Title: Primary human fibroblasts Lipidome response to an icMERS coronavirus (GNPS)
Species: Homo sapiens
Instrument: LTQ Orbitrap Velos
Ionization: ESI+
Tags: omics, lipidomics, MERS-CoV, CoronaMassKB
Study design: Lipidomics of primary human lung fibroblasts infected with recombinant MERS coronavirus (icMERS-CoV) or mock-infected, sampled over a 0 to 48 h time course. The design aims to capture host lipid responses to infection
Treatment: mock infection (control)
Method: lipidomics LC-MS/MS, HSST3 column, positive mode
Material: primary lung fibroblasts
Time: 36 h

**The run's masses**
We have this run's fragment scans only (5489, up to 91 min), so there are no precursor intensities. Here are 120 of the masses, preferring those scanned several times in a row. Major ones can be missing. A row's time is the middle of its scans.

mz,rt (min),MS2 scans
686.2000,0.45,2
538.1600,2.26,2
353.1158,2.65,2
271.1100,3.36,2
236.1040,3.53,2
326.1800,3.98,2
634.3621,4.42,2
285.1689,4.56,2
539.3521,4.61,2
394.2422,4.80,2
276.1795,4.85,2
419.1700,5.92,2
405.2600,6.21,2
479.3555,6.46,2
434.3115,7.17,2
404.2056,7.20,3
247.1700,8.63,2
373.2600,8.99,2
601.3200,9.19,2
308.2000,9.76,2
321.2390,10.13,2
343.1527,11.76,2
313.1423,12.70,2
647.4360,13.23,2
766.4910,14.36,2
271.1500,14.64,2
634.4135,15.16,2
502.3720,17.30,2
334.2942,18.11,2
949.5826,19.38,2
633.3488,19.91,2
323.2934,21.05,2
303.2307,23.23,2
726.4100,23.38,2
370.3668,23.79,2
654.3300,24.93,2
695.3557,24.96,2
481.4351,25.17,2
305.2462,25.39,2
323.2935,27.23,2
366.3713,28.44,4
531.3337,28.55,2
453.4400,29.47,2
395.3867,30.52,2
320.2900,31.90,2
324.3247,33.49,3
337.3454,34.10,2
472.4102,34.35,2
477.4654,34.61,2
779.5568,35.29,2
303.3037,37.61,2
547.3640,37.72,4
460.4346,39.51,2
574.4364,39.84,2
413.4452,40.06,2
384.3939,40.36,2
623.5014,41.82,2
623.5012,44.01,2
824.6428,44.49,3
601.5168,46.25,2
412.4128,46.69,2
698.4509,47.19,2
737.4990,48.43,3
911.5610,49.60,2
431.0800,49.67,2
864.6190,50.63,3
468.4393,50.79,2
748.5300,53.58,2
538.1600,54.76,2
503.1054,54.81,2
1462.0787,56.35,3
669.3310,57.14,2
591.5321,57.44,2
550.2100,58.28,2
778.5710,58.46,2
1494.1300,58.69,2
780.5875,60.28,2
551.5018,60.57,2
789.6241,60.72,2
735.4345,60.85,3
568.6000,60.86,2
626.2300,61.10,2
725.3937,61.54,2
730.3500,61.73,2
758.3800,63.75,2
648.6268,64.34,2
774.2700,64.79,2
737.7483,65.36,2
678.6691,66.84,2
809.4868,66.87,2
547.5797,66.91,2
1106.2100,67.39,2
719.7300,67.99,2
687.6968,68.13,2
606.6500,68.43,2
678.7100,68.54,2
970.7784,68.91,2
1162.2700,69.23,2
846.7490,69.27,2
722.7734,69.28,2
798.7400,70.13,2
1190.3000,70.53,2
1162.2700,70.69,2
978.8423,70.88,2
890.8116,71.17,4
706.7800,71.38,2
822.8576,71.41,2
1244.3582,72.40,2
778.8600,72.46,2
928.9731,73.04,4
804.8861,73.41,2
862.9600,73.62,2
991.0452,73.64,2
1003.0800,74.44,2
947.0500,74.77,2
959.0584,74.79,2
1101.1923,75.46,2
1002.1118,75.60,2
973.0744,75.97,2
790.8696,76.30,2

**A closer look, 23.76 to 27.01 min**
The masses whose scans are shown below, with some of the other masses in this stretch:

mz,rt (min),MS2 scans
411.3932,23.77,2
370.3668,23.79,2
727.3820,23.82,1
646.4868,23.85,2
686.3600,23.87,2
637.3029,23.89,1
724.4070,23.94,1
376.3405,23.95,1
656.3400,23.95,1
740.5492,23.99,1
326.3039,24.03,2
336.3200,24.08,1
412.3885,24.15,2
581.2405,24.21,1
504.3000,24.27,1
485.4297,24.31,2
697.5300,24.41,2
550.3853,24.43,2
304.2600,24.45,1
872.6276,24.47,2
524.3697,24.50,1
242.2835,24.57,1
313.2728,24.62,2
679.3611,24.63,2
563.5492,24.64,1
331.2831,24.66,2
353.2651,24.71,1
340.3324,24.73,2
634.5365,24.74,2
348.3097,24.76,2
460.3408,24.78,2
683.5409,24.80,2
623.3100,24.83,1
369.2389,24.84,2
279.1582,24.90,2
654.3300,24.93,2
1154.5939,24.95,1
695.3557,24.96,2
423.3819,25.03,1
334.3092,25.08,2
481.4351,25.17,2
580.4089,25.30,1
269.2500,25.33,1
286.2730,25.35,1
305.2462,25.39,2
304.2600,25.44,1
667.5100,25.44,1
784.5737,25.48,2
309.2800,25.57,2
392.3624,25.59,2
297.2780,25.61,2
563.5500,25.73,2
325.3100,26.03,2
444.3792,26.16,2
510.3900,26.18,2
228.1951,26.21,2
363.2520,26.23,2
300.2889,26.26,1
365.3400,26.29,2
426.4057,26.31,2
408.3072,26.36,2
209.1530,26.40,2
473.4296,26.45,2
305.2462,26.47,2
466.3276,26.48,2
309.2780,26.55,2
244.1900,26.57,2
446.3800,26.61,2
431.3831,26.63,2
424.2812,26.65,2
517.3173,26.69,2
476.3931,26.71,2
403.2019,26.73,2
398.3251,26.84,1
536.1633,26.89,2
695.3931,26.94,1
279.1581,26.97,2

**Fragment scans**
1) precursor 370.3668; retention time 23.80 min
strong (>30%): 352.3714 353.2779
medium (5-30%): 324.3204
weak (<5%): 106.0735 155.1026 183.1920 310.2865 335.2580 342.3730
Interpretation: Tentative composition C23H48NO2+. Much of the strong signal is not assigned to this ion.

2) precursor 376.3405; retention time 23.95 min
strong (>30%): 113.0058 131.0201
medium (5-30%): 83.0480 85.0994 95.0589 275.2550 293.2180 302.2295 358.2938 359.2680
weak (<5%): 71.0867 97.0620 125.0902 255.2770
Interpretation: Tentative composition C21H46NO4+.

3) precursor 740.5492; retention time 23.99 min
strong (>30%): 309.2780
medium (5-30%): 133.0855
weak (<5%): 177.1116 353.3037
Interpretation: C38H78NO12+; most likely C38H74O12 as [M+NH4]+. No structure assigned. Likely class: Fatty Acyls.
Possible structures for C38H74O12 [M+NH4]+ (probability):
CCCCCCCCC=CCCCCCCCC(=O)OCCOCCOCCOCCOCCOCCOCCOCCOCCOCCO (in silico): 22%
other: 78%
Peaks:
133.0855 C6H13O3+
309.2780 C20H37O2+

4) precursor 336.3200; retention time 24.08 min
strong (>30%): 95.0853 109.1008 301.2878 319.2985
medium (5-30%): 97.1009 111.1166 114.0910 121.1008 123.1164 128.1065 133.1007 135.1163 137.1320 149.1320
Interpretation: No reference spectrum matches. No confident formula. By mass alone: 135.1163 C10H15+, 133.1007 C10H13+, 123.1164 C9H15+, 121.1008 C9H13+, 111.1166 C8H15+, 109.1008 C8H13+, 97.1009 C7H13+, 95.0853 C7H11+.

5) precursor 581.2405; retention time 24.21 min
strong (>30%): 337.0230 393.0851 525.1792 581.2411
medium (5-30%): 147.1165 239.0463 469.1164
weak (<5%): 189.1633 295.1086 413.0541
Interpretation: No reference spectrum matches. Candidate ion formulas, none certain: C23H42NaO15+ 0.08. Losses from the precursor: C4H8 to 525.1792. By mass alone: 147.1165 C11H15+.

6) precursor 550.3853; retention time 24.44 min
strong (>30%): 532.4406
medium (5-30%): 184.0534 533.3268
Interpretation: Ion formula C28H57NO7P+; adduct and structure open. A better scan would help confirm this. Much of the strong signal is not assigned to this ion.

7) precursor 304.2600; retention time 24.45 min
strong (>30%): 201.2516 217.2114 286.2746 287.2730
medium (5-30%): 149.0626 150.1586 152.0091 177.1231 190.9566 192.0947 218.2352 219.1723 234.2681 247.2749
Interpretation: Ion formula C18H35NNaO+; adduct and structure open. Another ion of the same compound would help confirm this. Much of the strong signal is not assigned to this ion.

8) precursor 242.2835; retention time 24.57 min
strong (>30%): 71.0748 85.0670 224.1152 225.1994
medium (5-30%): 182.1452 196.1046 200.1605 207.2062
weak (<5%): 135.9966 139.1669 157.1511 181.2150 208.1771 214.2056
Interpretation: Tentative composition C16H36N+. Much of the strong signal is not assigned to this ion.

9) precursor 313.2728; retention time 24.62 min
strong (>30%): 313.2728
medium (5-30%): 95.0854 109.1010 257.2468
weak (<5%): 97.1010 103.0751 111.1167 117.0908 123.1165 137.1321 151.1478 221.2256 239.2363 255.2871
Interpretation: Probably MG 16:0, C19H38O4, as [M+H-H2O]+.
Peaks:
95.0854 C7H11+
97.1010 C7H13+
103.0751 C5H11O2+
109.1010 C8H13+
111.1167 C8H15+
117.0908 C6H13O2+ (loss of C13H24O)
123.1165 C9H15+ (loss of C10H22O3)
137.1321 C10H17+ (loss of C9H20O3)
151.1478 C11H19+ (loss of C8H18O3)
221.2256 C16H29+ (loss of C3H8O3)
239.2363 C16H31O+ (loss of C3H6O2)
257.2468 C16H33O2+ (loss of C3H4O)
313.2728 precursor

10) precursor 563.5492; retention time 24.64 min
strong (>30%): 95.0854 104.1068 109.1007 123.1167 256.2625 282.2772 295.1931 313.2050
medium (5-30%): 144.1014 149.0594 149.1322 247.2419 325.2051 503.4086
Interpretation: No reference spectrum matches. No confident formula. By mass alone: 149.1322 C11H17+, 123.1167 C9H15+, 109.1007 C8H13+, 104.1068 C5H14NO+, 95.0854 C7H11+. Commonly read as 104.1068 (choline), though other structures fit.

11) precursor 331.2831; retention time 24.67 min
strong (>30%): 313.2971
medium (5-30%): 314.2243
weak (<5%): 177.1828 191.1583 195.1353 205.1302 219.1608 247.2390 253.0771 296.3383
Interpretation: Tentative composition C19H39O4+. A better scan would help confirm this. Much of the strong signal is not assigned to this ion.

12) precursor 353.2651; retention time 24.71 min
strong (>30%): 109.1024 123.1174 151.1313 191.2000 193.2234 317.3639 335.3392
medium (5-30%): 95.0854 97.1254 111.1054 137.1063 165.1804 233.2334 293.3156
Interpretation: Ion formula C19H38NaO4+; adduct and structure open. Another ion of the same compound would help confirm this. Much of the strong signal is not assigned to this ion.

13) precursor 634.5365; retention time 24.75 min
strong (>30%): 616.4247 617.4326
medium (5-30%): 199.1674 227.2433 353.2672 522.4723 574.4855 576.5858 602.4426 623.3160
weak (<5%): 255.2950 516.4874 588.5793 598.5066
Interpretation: Tentative composition C39H72NO5+. A better scan would help confirm this. Much of the strong signal is not assigned to this ion.

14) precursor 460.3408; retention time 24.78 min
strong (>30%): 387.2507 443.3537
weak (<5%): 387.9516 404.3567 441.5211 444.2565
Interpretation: Tentative composition C28H46NO4+.
Peaks:
387.2507 C24H35O4+ (loss of C4H11N)

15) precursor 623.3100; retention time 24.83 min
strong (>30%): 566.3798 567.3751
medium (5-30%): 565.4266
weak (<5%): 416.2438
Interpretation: Tentative composition C38H43N2O6+.

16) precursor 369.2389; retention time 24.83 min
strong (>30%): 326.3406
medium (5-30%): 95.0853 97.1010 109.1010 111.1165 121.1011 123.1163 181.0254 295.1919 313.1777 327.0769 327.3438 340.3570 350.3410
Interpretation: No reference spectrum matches. No confident formula. Losses from the precursor: C4H8 to 313.1777. By mass alone: 123.1163 C9H15+, 121.1011 C9H13+, 111.1165 C8H15+, 109.1010 C8H13+, 97.1010 C7H13+, 95.0853 C7H11+.

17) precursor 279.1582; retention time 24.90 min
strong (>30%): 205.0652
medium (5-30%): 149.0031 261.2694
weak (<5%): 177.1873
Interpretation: Ion formula C16H23O4+; adduct and structure open. A better scan would help confirm this. Much of the strong signal is not assigned to this ion.

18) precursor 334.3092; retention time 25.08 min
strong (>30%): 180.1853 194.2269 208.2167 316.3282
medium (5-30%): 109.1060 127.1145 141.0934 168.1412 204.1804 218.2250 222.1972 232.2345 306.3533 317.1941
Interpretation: Tentative composition C22H40NO+. Much of the strong signal is not assigned to this ion.

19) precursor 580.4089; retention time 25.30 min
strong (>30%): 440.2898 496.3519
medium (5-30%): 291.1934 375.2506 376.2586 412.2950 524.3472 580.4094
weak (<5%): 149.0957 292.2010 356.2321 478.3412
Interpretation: Tentative composition C35H54N3O4+.
Peaks:
356.2321 C21H30N3O2+
376.2586 C21H34N3O3+
412.2950 C25H38N3O2+ (loss of C10H16O2)
440.2898 C26H38N3O3+ (loss of C9H16O)
496.3519 C30H46N3O3+ (loss of C5H8O)
524.3472 C31H46N3O4+ (loss of C4H8)
580.4094 precursor

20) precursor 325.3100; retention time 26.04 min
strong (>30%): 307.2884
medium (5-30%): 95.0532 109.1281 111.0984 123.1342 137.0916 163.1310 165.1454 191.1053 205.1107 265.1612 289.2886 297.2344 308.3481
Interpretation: Ion formula C21H41O2+; adduct and structure open. A better scan would help confirm this. Much of the strong signal is not assigned to this ion.

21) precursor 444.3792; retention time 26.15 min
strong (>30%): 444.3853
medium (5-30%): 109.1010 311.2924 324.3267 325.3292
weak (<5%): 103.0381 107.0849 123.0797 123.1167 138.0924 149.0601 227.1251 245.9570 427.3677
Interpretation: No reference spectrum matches. No confident formula. By mass alone: 123.1167 C9H15+, 109.1010 C8H13+, 107.0849 C8H11+, 103.0381 C4H7O3+.

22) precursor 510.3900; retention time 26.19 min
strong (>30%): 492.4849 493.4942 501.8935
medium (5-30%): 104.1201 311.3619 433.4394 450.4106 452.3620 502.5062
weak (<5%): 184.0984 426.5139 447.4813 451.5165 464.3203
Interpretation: Tentative composition C26H57NO6P+. Much of the strong signal is not assigned to this ion.

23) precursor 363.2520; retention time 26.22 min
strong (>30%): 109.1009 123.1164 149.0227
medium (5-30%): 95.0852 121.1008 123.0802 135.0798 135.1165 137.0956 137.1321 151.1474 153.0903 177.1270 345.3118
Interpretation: C22H35O4+; most likely C22H34O4 as [M+H]+. No structure assigned.
Peaks:
95.0852 C7H11+
109.1009 C8H13+
121.1008 C9H13+
123.0802 C8H11O+
123.1164 C9H15+
135.0798 C9H11O+
135.1165 C10H15+
137.0956 C9H13O+
137.1321 C10H17+
149.0227 C8H5O3+
151.1474 C11H19+
153.0903 C9H13O2+
177.1270 C12H17O+ (loss of C10H18O3)

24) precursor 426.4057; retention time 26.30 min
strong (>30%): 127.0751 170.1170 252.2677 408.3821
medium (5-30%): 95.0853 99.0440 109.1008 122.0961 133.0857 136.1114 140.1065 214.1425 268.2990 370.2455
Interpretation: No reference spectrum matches. No confident formula. By mass alone: 136.1114 C9H14N+, 122.0961 C8H12N+, 109.1008 C8H13+, 95.0853 C7H11+.

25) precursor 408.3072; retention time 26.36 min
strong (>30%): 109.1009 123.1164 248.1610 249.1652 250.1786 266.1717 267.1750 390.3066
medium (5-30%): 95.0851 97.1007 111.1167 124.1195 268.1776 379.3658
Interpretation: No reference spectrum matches. No confident formula. By mass alone: 123.1164 C9H15+, 111.1167 C8H15+, 109.1009 C8H13+, 97.1007 C7H13+, 95.0851 C7H11+.

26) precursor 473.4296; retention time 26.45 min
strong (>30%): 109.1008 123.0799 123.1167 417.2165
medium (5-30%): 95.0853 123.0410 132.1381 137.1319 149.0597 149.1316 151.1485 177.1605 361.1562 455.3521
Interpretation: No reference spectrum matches. No confident formula. By mass alone: 151.1485 C11H19+, 149.1316 C11H17+, 137.1319 C10H17+, 132.1381 C7H18NO+, 123.1167 C9H15+, 109.1008 C8H13+, 95.0853 C7H11+.

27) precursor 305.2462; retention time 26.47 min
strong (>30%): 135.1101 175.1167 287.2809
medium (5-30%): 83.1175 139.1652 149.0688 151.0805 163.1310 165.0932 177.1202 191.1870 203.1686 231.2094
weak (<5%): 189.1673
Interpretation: Tentative composition C20H33O2+. Much of the strong signal is not assigned to this ion.

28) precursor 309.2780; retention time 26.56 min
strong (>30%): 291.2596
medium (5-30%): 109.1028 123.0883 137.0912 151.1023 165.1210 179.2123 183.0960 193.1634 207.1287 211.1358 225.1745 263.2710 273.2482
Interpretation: Tentative composition C20H37O2+. Much of the strong signal is not assigned to this ion.

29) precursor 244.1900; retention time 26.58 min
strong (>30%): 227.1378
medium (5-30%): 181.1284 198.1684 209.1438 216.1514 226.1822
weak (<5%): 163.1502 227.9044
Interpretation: Tentative composition C13H26NO3+. Another ion of the same compound would help confirm this. Much of the strong signal is not assigned to this ion.

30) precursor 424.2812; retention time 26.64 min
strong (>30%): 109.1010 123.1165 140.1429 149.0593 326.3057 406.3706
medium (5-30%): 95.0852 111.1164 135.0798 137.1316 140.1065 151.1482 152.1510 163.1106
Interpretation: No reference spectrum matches. No confident formula. Losses from the precursor: H3PO4 to 326.3057. By mass alone: 151.1482 C11H19+, 140.1429 C9H18N+, 137.1316 C10H17+, 123.1165 C9H15+, 111.1164 C8H15+, 109.1010 C8H13+, 95.0852 C7H11+.

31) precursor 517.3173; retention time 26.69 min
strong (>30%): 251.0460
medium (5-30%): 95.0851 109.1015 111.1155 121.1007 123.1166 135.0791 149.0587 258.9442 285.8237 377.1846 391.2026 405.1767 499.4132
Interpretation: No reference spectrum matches. No confident formula. By mass alone: 123.1166 C9H15+, 121.1007 C9H13+, 111.1155 C8H15+, 109.1015 C8H13+, 95.0851 C7H11+.

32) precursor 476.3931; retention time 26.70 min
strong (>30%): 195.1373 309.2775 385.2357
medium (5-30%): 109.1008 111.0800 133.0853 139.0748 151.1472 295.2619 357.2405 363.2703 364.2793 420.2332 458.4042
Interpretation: C26H54NO6+; most likely C26H50O6 as [M+NH4]+. No structure assigned. Much of the strong signal is not assigned to this ion.

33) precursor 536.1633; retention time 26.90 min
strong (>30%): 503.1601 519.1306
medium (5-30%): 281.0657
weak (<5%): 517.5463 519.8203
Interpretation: Reads as siloxane background ion. A better scan would help confirm this.

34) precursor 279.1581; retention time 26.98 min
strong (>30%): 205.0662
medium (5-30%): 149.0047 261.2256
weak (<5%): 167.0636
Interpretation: Ion formula C16H23O4+; adduct and structure open. A better scan would help confirm this. Much of the strong signal is not assigned to this ion.

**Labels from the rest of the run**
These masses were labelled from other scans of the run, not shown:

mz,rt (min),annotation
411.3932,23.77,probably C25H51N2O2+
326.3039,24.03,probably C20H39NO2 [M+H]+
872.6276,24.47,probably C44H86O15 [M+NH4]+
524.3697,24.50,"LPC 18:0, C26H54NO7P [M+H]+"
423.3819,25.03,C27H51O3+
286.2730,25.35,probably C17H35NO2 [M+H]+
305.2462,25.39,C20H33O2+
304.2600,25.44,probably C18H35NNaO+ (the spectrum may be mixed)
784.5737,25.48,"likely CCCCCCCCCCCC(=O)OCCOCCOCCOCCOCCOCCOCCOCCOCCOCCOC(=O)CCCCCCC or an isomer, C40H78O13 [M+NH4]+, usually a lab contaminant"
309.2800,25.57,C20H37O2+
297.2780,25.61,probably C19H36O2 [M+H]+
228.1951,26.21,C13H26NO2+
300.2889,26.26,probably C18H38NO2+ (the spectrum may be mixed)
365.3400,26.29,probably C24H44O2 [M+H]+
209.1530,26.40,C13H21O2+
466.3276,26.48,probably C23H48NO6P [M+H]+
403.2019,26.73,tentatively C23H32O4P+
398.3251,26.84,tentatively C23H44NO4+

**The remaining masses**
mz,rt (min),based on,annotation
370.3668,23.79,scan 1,tentatively C23H48NO2+ (the spectrum may be mixed)
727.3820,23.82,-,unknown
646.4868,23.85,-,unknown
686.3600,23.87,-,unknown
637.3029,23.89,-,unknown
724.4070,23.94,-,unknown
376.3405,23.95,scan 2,tentatively C21H46NO4+
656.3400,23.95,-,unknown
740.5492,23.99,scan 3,probably C38H74O12 [M+NH4]+
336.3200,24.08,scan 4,unknown
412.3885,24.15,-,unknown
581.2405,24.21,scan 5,unknown
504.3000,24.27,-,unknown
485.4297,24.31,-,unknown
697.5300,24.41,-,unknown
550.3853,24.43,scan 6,probably C28H57NO7P+ (the spectrum may be mixed)
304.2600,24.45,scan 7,probably C18H35NNaO+ (the spectrum may be mixed)
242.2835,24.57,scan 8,tentatively C16H36N+ (the spectrum may be mixed)
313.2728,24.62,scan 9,"likely MG 16:0, C19H38O4 [M+H-H2O]+"
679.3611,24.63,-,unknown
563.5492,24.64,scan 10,unknown
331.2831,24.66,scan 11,tentatively C19H39O4+ (the spectrum may be mixed)
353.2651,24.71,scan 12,probably C19H38NaO4+ (the spectrum may be mixed)
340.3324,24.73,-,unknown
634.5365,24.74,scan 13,tentatively C39H72NO5+ (the spectrum may be mixed)
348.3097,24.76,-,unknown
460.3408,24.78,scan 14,tentatively C28H46NO4+
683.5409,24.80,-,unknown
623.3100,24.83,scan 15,tentatively C38H43N2O6+
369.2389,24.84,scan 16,unknown
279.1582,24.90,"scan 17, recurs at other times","probably C16H23O4+ (the spectrum may be mixed) (perhaps background, or a peak's tail)"
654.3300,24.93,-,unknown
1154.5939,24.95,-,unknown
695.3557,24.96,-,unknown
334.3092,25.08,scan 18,tentatively C22H40NO+ (the spectrum may be mixed)
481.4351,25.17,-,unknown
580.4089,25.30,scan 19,tentatively C35H54N3O4+
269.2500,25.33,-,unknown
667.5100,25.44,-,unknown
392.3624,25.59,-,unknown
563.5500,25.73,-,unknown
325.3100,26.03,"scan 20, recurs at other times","probably C21H41O2+ (the spectrum may be mixed) (perhaps background, or a peak's tail)"
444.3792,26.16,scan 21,unknown
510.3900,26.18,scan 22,tentatively C26H57NO6P+ (the spectrum may be mixed)
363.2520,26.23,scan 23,probably C22H34O4 [M+H]+
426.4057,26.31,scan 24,unknown
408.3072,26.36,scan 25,unknown
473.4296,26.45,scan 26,unknown
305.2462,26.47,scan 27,tentatively C20H33O2+ (the spectrum may be mixed)
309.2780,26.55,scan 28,tentatively C20H37O2+ (the spectrum may be mixed)
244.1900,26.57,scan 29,tentatively C13H26NO3+ (the spectrum may be mixed)
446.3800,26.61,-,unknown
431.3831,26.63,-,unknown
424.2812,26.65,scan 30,unknown
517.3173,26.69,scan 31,unknown
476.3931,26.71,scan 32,probably C26H50O6 [M+NH4]+ (the spectrum may be mixed)
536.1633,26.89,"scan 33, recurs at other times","probably a siloxane background ion (perhaps background, or a peak's tail)"
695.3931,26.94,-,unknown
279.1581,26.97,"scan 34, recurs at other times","probably C16H23O4+ (the spectrum may be mixed) (perhaps background, or a peak's tail)"